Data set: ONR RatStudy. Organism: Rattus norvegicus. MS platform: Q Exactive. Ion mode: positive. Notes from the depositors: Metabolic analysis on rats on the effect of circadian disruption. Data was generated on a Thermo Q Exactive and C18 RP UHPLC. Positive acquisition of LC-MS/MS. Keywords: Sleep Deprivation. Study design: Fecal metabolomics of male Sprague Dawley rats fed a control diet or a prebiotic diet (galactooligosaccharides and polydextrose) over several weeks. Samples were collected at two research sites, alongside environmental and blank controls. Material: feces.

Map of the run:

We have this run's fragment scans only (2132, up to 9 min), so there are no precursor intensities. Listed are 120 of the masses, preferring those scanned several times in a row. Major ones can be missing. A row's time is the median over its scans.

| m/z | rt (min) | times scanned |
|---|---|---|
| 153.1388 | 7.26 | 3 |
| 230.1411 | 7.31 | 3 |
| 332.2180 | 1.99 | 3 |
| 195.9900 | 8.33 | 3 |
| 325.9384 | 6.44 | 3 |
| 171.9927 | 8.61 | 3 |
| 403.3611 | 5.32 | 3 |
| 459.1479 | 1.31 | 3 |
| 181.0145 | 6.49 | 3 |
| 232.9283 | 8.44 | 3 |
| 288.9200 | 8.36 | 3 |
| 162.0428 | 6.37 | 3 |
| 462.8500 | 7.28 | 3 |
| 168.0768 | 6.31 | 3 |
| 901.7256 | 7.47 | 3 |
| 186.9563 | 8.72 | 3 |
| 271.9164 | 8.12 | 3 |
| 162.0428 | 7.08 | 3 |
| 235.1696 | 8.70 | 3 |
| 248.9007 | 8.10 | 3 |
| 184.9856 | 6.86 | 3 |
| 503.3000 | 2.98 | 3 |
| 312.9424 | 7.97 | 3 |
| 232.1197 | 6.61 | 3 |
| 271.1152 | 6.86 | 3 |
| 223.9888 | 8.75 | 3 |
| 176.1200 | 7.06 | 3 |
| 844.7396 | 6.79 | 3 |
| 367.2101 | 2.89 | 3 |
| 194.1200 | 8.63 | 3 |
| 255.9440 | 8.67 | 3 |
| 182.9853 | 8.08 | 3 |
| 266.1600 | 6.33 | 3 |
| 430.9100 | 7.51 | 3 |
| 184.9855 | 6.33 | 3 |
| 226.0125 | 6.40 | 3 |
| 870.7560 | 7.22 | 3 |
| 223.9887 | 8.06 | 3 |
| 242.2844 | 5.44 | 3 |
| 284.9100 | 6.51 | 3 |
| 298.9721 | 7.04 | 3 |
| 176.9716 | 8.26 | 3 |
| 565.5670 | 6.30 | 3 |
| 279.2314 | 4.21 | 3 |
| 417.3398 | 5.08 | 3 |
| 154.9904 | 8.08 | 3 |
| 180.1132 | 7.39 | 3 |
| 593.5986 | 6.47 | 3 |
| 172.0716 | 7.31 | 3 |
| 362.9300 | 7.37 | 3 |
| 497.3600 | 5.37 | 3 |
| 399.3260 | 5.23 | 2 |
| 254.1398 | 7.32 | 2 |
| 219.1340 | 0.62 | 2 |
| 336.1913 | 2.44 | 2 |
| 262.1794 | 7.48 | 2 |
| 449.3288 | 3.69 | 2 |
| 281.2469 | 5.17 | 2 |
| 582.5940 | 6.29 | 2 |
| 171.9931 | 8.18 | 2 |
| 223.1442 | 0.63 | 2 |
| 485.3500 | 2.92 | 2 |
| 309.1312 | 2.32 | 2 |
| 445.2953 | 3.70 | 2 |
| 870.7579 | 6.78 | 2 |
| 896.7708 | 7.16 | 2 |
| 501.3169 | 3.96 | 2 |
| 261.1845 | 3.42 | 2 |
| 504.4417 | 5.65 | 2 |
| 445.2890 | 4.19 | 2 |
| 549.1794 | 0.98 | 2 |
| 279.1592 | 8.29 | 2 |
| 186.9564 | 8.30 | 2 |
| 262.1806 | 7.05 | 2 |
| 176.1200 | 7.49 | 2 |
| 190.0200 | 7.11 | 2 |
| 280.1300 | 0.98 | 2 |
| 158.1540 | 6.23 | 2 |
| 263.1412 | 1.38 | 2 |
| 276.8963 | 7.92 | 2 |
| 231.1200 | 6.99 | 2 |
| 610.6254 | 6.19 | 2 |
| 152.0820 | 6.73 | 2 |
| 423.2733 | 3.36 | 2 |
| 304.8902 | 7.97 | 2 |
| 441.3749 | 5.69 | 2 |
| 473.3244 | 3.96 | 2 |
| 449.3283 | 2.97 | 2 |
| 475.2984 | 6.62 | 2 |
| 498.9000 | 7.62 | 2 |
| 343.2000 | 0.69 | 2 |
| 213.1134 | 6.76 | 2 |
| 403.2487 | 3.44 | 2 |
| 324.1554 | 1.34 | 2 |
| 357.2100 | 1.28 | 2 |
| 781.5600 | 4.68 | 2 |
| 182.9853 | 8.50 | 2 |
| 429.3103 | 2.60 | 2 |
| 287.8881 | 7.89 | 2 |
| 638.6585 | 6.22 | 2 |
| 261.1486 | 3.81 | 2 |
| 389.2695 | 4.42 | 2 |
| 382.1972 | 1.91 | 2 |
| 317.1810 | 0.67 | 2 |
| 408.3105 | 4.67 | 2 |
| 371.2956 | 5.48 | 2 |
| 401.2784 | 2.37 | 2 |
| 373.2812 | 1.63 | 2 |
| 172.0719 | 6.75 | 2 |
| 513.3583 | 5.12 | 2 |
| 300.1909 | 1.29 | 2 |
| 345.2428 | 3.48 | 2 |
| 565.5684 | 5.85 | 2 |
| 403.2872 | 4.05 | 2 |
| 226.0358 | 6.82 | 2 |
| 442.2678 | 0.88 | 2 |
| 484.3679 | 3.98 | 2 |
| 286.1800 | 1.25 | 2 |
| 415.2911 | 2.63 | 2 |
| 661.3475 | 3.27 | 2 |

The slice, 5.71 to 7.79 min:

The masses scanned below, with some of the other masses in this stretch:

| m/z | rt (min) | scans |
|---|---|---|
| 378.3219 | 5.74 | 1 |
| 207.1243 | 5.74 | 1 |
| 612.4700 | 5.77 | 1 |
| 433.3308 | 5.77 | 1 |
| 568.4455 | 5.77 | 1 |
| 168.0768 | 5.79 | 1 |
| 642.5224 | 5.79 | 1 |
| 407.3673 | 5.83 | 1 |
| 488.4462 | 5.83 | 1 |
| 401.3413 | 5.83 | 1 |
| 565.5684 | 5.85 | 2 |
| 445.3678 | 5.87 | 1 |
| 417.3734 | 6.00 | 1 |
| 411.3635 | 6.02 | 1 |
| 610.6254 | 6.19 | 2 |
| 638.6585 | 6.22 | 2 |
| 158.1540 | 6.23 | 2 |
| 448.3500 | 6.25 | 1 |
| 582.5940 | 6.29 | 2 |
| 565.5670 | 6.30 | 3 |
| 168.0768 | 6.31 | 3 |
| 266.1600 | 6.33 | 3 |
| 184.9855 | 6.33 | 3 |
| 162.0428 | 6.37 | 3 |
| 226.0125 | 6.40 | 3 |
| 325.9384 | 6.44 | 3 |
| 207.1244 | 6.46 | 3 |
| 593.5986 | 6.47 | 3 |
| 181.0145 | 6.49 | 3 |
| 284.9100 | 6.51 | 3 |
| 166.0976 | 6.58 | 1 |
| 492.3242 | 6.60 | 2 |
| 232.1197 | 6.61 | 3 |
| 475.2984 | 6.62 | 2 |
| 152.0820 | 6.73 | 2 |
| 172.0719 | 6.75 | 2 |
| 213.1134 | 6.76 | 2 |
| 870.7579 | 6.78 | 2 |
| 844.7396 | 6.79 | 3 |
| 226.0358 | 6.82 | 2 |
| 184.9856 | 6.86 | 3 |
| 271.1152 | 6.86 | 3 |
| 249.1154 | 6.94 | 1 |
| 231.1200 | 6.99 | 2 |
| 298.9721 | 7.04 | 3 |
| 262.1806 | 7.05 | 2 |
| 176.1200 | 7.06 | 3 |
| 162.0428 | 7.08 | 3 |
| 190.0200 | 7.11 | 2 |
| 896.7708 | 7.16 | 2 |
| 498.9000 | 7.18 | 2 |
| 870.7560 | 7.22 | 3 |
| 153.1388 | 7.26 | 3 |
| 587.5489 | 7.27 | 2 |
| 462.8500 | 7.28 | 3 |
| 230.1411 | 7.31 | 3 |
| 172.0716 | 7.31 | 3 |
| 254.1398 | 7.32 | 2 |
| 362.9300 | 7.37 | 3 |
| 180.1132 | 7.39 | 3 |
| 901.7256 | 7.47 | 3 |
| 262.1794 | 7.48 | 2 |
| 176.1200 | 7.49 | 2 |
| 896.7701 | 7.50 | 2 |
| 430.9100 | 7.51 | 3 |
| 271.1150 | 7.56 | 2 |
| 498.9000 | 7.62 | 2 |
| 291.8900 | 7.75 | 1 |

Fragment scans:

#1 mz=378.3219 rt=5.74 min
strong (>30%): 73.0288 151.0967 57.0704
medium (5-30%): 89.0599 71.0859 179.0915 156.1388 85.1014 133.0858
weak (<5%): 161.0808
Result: Likely formula C20H40O5 ([M+NH4]+, ion C20H44NO5+).
Fragment ions: m/z 57.0704 C4H9+; m/z 71.0859 C5H11+; m/z 73.0288 C3H5O2+; m/z 85.1014 C6H13+; m/z 151.0967 C6H15O4+; m/z 156.1388 C9H18NO+; m/z 161.0808 C7H13O4+; m/z 179.0915 C7H15O5+
Chance of each structure for C20H40O5 [M+NH4]+: CCCCCCCCCCCCCOCCOCCOCCOC=O (in silico) (0.17); something else (0.83)

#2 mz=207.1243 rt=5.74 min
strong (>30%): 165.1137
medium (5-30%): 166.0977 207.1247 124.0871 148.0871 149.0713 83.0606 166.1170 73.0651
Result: Likely formula C10H14N4O ([M+H]+, ion C10H15N4O+).
Fragment ions: m/z 73.0651 C4H9O+; m/z 83.0606 C4H7N2+; m/z 124.0871 C6H10N3+; m/z 148.0871 C8H10N3+; m/z 149.0713 C8H9N2O+; m/z 165.1137 C8H13N4+; m/z 166.0977 C8H12N3O+; m/z 207.1247 C10H15N4O+ (precursor)

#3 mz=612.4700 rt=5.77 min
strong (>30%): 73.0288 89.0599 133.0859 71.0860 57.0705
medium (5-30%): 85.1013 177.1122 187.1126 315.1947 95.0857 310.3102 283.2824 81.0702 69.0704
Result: Likely formula C31H62O10 ([M+NH4]+, ion C31H66NO10+).
Fragment ions: m/z 57.0705 C4H9+; m/z 69.0704 C5H9+; m/z 71.0860 C5H11+; m/z 73.0288 C3H5O2+; m/z 81.0702 C6H9+; m/z 85.1013 C6H13+; m/z 89.0599 C4H9O2+; m/z 95.0857 C7H11+; m/z 133.0859 C6H13O3+; m/z 177.1122 C8H17O4+; m/z 187.1126 C13H15O+; m/z 310.3102 C20H40NO+; m/z 315.1947 C20H27O3+

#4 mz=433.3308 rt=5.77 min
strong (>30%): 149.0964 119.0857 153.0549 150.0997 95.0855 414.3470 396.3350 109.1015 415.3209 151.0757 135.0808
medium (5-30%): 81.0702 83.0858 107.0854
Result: Ion formula probably C27H45O4+.
Fragment ions: m/z 81.0702 C6H9+; m/z 83.0858 C6H11+; m/z 95.0855 C7H11+; m/z 107.0854 C8H11+; m/z 109.1015 C8H13+; m/z 119.0857 C9H11+; m/z 135.0808 C9H11O+; m/z 149.0964 C10H13O+; m/z 151.0757 C9H11O2+; m/z 153.0549 C8H9O3+; m/z 415.3209 C27H43O3+

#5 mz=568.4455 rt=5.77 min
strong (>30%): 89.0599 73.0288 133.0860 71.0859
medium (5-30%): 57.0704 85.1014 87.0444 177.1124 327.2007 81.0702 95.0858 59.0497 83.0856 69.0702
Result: Likely formula C29H58O9 ([M+NH4]+, ion C29H62NO9+).
Fragment ions: m/z 57.0704 C4H9+; m/z 59.0497 C3H7O+; m/z 69.0702 C5H9+; m/z 71.0859 C5H11+; m/z 73.0288 C3H5O2+; m/z 81.0702 C6H9+; m/z 83.0856 C6H11+; m/z 85.1014 C6H13+; m/z 87.0444 C4H7O2+; m/z 89.0599 C4H9O2+; m/z 95.0858 C7H11+; m/z 133.0860 C6H13O3+; m/z 177.1124 C8H17O4+; m/z 327.2007 C14H31O8+

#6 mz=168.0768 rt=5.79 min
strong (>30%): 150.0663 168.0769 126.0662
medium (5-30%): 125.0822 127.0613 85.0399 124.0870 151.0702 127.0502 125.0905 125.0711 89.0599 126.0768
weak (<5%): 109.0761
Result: Likely formula C7H9N3O2 ([M+H]+, ion C7H10N3O2+).
Fragment ions: m/z 85.0399 C3H5N2O+; m/z 109.0761 C6H9N2+; m/z 124.0870 C6H10N3+; m/z 125.0711 C6H9N2O+; m/z 126.0662 C5H8N3O+; m/z 127.0502 C5H7N2O2+; m/z 150.0663 C7H8N3O+; m/z 168.0769 C7H10N3O2+ (precursor)
Chance of each structure for C7H9N3O2 [M+H]+: N-(6-methoxypyrimidin-4-yl)acetamide, COc1cc(NC(C)=O)ncn1 (0.06); CC(=O)c1c(N)nc(C)[nH]c1=O (in silico) (0.04); N-(2-methyl-6-oxo-1H-pyrimidin-4-yl)acetamide, CC(=O)Nc1cc(=O)[nH]c(C)n1 (in silico) (0.03); something else (0.87)

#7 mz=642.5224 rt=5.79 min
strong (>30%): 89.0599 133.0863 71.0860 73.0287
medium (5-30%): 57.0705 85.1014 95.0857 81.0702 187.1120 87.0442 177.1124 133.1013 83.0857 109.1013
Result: Small ions: 133.1013 C10H13+, 133.0863 C6H13O3+, 109.1013 C8H13+, 95.0857 C7H11+, 89.0599 C4H9O2+, 87.0442 C4H7O2+, 85.1014 C6H13+, 83.0857 C6H11+, 81.0702 C6H9+, 73.0287 C3H5O2+, 71.0860 C5H11+, 57.0705 C4H9+.

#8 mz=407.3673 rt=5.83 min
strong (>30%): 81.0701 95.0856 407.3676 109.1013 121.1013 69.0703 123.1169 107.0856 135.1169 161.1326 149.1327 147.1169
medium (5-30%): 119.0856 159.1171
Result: The ion is C30H47+.
Fragment ions: m/z 69.0703 C5H9+; m/z 81.0701 C6H9+; m/z 95.0856 C7H11+; m/z 107.0856 C8H11+; m/z 109.1013 C8H13+; m/z 119.0856 C9H11+; m/z 121.1013 C9H13+; m/z 123.1169 C9H15+; m/z 135.1169 C10H15+; m/z 147.1169 C11H15+; m/z 149.1327 C11H17+; m/z 159.1171 C12H15+; m/z 161.1326 C12H17+; m/z 407.3676 C30H47+ (precursor)

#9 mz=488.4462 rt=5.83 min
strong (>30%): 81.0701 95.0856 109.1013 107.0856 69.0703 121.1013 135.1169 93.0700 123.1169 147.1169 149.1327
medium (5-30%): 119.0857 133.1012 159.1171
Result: Likely formula C32H54O2 ([M+NH4]+, ion C32H58NO2+).
Fragment ions: m/z 69.0703 C5H9+; m/z 81.0701 C6H9+; m/z 93.0700 C7H9+; m/z 95.0856 C7H11+; m/z 107.0856 C8H11+; m/z 109.1013 C8H13+; m/z 119.0857 C9H11+; m/z 121.1013 C9H13+; m/z 123.1169 C9H15+; m/z 133.1012 C10H13+; m/z 135.1169 C10H15+; m/z 147.1169 C11H15+; m/z 149.1327 C11H17+; m/z 159.1171 C12H15+

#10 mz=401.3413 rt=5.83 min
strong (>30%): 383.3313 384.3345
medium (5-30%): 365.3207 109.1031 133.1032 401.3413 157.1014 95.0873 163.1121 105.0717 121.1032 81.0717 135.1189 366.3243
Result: The ion is C27H45O2+.
Fragment ions: m/z 157.1014 C12H13+; m/z 163.1121 C11H15O+; m/z 365.3207 C27H41+; m/z 383.3313 C27H43O+; m/z 401.3413 C27H45O2+ (precursor)

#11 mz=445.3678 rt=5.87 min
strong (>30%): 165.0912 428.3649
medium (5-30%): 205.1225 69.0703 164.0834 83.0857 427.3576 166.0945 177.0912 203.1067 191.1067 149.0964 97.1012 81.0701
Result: The ion is C29H49O3+. Likely class: Prenol lipids.
Fragment ions: m/z 69.0703 C5H9+; m/z 81.0701 C6H9+; m/z 83.0857 C6H11+; m/z 97.1012 C7H13+; m/z 149.0964 C10H13O+; m/z 164.0834 C10H12O2+•; m/z 165.0912 C10H13O2+; m/z 177.0912 C11H13O2+; m/z 191.1067 C12H15O2+; m/z 203.1067 C13H15O2+; m/z 205.1225 C13H17O2+; m/z 427.3576 C29H47O2+; m/z 428.3649 C29H48O2+•

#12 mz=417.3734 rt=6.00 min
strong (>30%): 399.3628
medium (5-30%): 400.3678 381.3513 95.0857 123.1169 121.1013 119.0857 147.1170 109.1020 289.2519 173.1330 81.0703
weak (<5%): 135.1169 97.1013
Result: Likely formula C28H48O2 ([M+H]+, ion C28H49O2+).
Fragment ions: m/z 81.0703 C6H9+; m/z 95.0857 C7H11+; m/z 97.1013 C7H13+; m/z 109.1020 C8H13+; m/z 119.0857 C9H11+; m/z 121.1013 C9H13+; m/z 123.1169 C9H15+; m/z 135.1169 C10H15+; m/z 147.1170 C11H15+; m/z 173.1330 C13H17+; m/z 289.2519 C20H33O+; m/z 381.3513 C28H45+; m/z 399.3628 C28H47O+
Chance of each structure for C28H48O2 [M+H]+: CC(C)CCCC(C)C1CC(C)(O)C2C3=CCC4CC(O)CCC4(C)C3CCC12C (0.11); CC(C)CCCC(C)C1CC(O)C2(C)C3=CCC4CC(O)CCC4(C)C3CCC12C (0.05); CC(C)CCCC(C)C1CCC2C3C(CCC12C)C1(C)CCC(O)CC1=CC3(C)O (0.03); something else (0.81)

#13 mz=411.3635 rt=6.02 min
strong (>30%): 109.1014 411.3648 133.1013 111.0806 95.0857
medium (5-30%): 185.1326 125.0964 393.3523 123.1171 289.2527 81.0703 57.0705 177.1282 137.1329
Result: The ion is C29H47O+.
Fragment ions: m/z 57.0705 C4H9+; m/z 81.0703 C6H9+; m/z 95.0857 C7H11+; m/z 109.1014 C8H13+; m/z 111.0806 C7H11O+; m/z 123.1171 C9H15+; m/z 125.0964 C8H13O+; m/z 133.1013 C10H13+; m/z 137.1329 C10H17+; m/z 177.1282 C12H17O+; m/z 185.1326 C14H17+; m/z 289.2527 C20H33O+; m/z 393.3523 C29H45+; m/z 411.3648 C29H47O+ (precursor)

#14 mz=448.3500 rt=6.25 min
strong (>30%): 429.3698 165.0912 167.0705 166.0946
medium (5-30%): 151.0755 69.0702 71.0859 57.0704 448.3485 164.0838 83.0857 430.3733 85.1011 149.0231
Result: Small ions: 85.1011 C6H13+, 83.0857 C6H11+, 71.0859 C5H11+, 69.0702 C5H9+, 57.0704 C4H9+.

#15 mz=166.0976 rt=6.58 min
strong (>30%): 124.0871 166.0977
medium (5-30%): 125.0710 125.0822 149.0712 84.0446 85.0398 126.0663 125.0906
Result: The ion is C8H12N3O+.
Fragment ions: m/z 84.0446 C4H6NO+; m/z 85.0398 C3H5N2O+; m/z 124.0871 C6H10N3+; m/z 125.0710 C6H9N2O+; m/z 126.0663 C5H8N3O+; m/z 149.0712 C8H9N2O+; m/z 166.0977 C8H12N3O+ (precursor)

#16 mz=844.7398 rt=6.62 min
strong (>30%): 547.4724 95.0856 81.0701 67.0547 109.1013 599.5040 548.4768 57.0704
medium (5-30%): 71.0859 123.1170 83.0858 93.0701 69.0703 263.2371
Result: [M+NH4]+ of TG 50:4, C53H94O6 (rule-based lipid annotation). Sum composition; the individual chains are not resolved.
Fragment ions: m/z 57.0704 C4H9+; m/z 67.0547 C5H7+; m/z 69.0703 C5H9+; m/z 71.0859 C5H11+; m/z 81.0701 C6H9+; m/z 83.0858 C6H11+; m/z 93.0701 C7H9+; m/z 95.0856 C7H11+; m/z 109.1013 C8H13+; m/z 123.1170 C9H15+; m/z 263.2371 C18H31O+; m/z 547.4724 C35H63O4+; m/z 599.5040 C39H67O4+

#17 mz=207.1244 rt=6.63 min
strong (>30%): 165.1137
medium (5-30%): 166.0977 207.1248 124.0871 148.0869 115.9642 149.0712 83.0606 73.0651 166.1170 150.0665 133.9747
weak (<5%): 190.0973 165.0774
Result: The ion is C10H15N4O+.
Fragment ions: m/z 73.0651 C4H9O+; m/z 83.0606 C4H7N2+; m/z 124.0871 C6H10N3+; m/z 148.0869 C8H10N3+; m/z 149.0712 C8H9N2O+; m/z 150.0665 C7H8N3O+; m/z 165.0774 C7H9N4O+; m/z 165.1137 C8H13N4+; m/z 166.0977 C8H12N3O+; m/z 190.0973 C10H12N3O+; m/z 207.1248 C10H15N4O+ (precursor)

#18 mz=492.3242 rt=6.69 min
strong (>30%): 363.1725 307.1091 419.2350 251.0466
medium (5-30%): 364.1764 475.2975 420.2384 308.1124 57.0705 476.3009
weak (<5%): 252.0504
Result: Tentatively bis(2,4-ditert-butylphenyl) hydrogen phosphate, CC(C)(C)c1ccc(OP(=O)(O)Oc2ccc(C(C)(C)C)cc2C(C)(C)C)c(C(C)(C)C)c1 (C28H43O4P, [M+NH4]+). Likely class: Organic phosphoric acids and derivatives.
Fragment ions: m/z 57.0705 C4H9+; m/z 251.0466 C12H12O4P+; m/z 307.1091 C16H20O4P+; m/z 363.1725 C20H28O4P+; m/z 419.2350 C24H36O4P+; m/z 475.2975 C28H44O4P+
Chance of each structure for C28H43O4P [M+NH4]+: bis(2,4-ditert-butylphenyl) hydrogen phosphate, CC(C)(C)c1ccc(OP(=O)(O)Oc2ccc(C(C)(C)C)cc2C(C)(C)C)c(C(C)(C)C)c1 (0.64); bis(2,6-ditert-butylphenyl) hydrogen phosphate, CC(C)(C)c1cccc(C(C)(C)C)c1OP(=O)(O)Oc1c(C(C)(C)C)cccc1C(C)(C)C (0.04); bis(3,5-ditert-butylphenyl) hydrogen phosphate, CC(C)(C)c1cc(OP(=O)(O)Oc2cc(C(C)(C)C)cc(C(C)(C)C)c2)cc(C(C)(C)C)c1 (0.03); something else (0.29)

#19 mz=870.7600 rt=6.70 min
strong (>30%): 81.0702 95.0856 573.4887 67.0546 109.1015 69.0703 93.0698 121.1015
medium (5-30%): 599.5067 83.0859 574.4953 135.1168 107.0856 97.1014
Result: Likely formula C55H96O6 ([M+NH4]+, ion C55H100NO6+). Likely class: Glycerolipids.
Fragment ions: m/z 67.0546 C5H7+; m/z 69.0703 C5H9+; m/z 81.0702 C6H9+; m/z 83.0859 C6H11+; m/z 93.0698 C7H9+; m/z 95.0856 C7H11+; m/z 97.1014 C7H13+; m/z 107.0856 C8H11+; m/z 109.1015 C8H13+; m/z 121.1015 C9H13+; m/z 135.1168 C10H15+; m/z 573.4887 C37H65O4+; m/z 574.4953 C37H66O4+•; m/z 599.5067 C39H67O4+

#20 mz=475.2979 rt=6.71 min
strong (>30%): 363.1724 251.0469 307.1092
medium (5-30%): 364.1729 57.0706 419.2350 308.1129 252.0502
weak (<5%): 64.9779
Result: Comes out with scan 18, and the two masses fit one molecule, C28H43O4P, as [M+NH4]+ there and [M+H]+ here. That would make the ion C28H44O4P+.
Fragment ions: m/z 57.0706 C4H9+; m/z 251.0469 C12H12O4P+; m/z 307.1092 C16H20O4P+; m/z 363.1724 C20H28O4P+; m/z 419.2350 C24H36O4P+

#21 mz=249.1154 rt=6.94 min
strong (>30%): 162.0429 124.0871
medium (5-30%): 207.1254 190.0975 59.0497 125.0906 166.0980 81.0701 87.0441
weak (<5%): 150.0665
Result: Small ions: 87.0441 C4H7O2+, 81.0701 C6H9+, 59.0497 C3H7O+.

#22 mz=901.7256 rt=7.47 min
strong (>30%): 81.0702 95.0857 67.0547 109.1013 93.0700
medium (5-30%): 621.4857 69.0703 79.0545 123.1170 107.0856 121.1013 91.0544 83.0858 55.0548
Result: Ion formula probably C57H98NaO6+.
Fragment ions: m/z 55.0548 C4H7+; m/z 67.0547 C5H7+; m/z 69.0703 C5H9+; m/z 79.0545 C6H7+; m/z 81.0702 C6H9+; m/z 83.0858 C6H11+; m/z 91.0544 C7H7+; m/z 93.0700 C7H9+; m/z 95.0857 C7H11+; m/z 107.0856 C8H11+; m/z 109.1013 C8H13+; m/z 121.1013 C9H13+; m/z 123.1170 C9H15+

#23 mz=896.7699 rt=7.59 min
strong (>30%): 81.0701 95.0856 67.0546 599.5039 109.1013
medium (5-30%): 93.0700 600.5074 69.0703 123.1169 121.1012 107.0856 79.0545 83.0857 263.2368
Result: [M+NH4]+ of TG 54:6, C57H98O6 (rule-based lipid annotation).
Fragment ions: m/z 67.0546 C5H7+; m/z 69.0703 C5H9+; m/z 79.0545 C6H7+; m/z 81.0701 C6H9+; m/z 83.0857 C6H11+; m/z 93.0700 C7H9+; m/z 95.0856 C7H11+; m/z 107.0856 C8H11+; m/z 109.1013 C8H13+; m/z 121.1012 C9H13+; m/z 123.1169 C9H15+; m/z 263.2368 C18H31O+; m/z 599.5039 C39H67O4+

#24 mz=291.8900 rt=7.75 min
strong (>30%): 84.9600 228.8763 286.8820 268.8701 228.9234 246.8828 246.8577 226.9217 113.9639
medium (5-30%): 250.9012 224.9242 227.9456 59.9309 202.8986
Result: Reads as inorganic or metal-containing ion.

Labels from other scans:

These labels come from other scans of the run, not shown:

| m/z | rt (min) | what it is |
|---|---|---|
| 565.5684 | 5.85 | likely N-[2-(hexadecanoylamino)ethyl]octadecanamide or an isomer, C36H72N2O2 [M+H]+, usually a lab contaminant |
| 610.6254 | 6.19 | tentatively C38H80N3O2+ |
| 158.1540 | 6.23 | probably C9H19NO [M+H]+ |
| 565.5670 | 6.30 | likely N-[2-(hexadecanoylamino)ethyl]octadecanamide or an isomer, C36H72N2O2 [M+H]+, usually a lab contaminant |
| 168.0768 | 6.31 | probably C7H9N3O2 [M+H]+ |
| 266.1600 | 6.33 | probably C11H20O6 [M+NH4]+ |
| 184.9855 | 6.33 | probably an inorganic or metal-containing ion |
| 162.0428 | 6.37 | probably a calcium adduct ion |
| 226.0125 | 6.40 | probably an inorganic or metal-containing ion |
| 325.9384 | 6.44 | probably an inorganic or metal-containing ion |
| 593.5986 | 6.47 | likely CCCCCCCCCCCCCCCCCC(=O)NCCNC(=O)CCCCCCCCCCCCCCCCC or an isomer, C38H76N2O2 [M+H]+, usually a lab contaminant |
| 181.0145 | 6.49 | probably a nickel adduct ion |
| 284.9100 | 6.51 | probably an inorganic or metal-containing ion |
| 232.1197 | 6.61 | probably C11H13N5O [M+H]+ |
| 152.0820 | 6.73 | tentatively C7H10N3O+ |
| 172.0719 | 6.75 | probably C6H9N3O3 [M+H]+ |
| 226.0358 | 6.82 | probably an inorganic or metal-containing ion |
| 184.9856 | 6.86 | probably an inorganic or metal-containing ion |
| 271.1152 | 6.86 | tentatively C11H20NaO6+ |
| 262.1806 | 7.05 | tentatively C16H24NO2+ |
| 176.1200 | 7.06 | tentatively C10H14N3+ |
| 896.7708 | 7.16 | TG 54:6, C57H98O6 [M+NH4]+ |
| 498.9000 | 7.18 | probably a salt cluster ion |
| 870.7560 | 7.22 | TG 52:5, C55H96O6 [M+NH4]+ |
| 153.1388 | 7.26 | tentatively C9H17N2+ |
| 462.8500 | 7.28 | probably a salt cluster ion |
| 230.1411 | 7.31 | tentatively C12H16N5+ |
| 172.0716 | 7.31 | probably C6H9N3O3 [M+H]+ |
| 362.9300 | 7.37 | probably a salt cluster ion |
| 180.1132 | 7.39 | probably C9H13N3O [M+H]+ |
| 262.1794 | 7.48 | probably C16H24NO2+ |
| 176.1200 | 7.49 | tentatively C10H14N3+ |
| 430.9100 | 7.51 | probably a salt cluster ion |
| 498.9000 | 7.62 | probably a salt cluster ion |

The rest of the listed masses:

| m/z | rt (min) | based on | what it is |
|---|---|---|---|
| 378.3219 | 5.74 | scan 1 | probably C20H40O5 [M+NH4]+ |
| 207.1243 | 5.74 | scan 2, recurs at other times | probably C10H14N4O [M+H]+ (perhaps background, or a peak's tail) |
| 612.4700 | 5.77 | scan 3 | probably C31H62O10 [M+NH4]+ |
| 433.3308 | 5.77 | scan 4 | tentatively C27H45O4+ |
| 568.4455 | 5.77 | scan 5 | probably C29H58O9 [M+NH4]+ |
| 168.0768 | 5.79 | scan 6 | probably C7H9N3O2 [M+H]+ |
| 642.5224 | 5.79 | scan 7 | no label |
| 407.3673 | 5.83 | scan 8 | C30H47+ |
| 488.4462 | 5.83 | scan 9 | probably C32H54O2 [M+NH4]+ |
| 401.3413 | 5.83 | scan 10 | C27H45O2+ |
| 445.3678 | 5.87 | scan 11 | C29H49O3+ |
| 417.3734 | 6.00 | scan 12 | probably C28H48O2 [M+H]+ |
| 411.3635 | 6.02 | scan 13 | C29H47O+ |
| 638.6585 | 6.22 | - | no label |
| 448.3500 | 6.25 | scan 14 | no label |
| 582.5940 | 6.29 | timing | probably [M+NH4]+ of the molecule that gives 565.5670 (likely N-[2-(hexadecanoylamino)ethyl]octadecanamide or an isomer), usually a lab contaminant |
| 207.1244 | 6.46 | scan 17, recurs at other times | C10H15N4O+ (perhaps background, or a peak's tail) |
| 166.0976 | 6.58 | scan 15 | C8H12N3O+ |
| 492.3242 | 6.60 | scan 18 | tentatively bis(2,4-ditert-butylphenyl) hydrogen phosphate, C28H43O4P [M+NH4]+, usually a lab contaminant |
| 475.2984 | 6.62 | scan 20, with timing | probably [M+H]+ of the molecule that gives 492.3242 (C28H43O4P), usually a lab contaminant |
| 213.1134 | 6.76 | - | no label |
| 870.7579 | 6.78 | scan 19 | probably C55H96O6 [M+NH4]+ |
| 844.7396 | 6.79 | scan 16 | TG 50:4, C53H94O6 [M+NH4]+ |
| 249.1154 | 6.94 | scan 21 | no label |
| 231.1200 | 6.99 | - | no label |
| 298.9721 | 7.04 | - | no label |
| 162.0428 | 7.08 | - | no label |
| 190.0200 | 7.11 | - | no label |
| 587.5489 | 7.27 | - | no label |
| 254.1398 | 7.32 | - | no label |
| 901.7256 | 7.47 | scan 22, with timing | probably [M+Na]+ of the molecule that gives 896.7701 (TG 54:6) |
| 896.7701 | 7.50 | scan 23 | TG 54:6, C57H98O6 [M+NH4]+ |
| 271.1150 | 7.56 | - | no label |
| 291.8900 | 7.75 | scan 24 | probably an inorganic or metal-containing ion |

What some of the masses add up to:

- At 6.30 min, 2 masses probably come from one molecule, likely N-[2-(hexadecanoylamino)ethyl]octadecanamide or an isomer (C36H72N2O2), usually a lab contaminant: 565.5670 [M+H]+ and 582.5940 [M+NH4]+.
- At 6.60 min, 2 masses probably come from one molecule, tentatively bis(2,4-ditert-butylphenyl) hydrogen phosphate (C28H43O4P), usually a lab contaminant: 492.3242 [M+NH4]+ and 475.2984 [M+H]+.
- At 7.50 min, 2 masses probably come from one molecule, TG 54:6 (C57H98O6): 896.7701 [M+NH4]+ and 901.7256 [M+Na]+.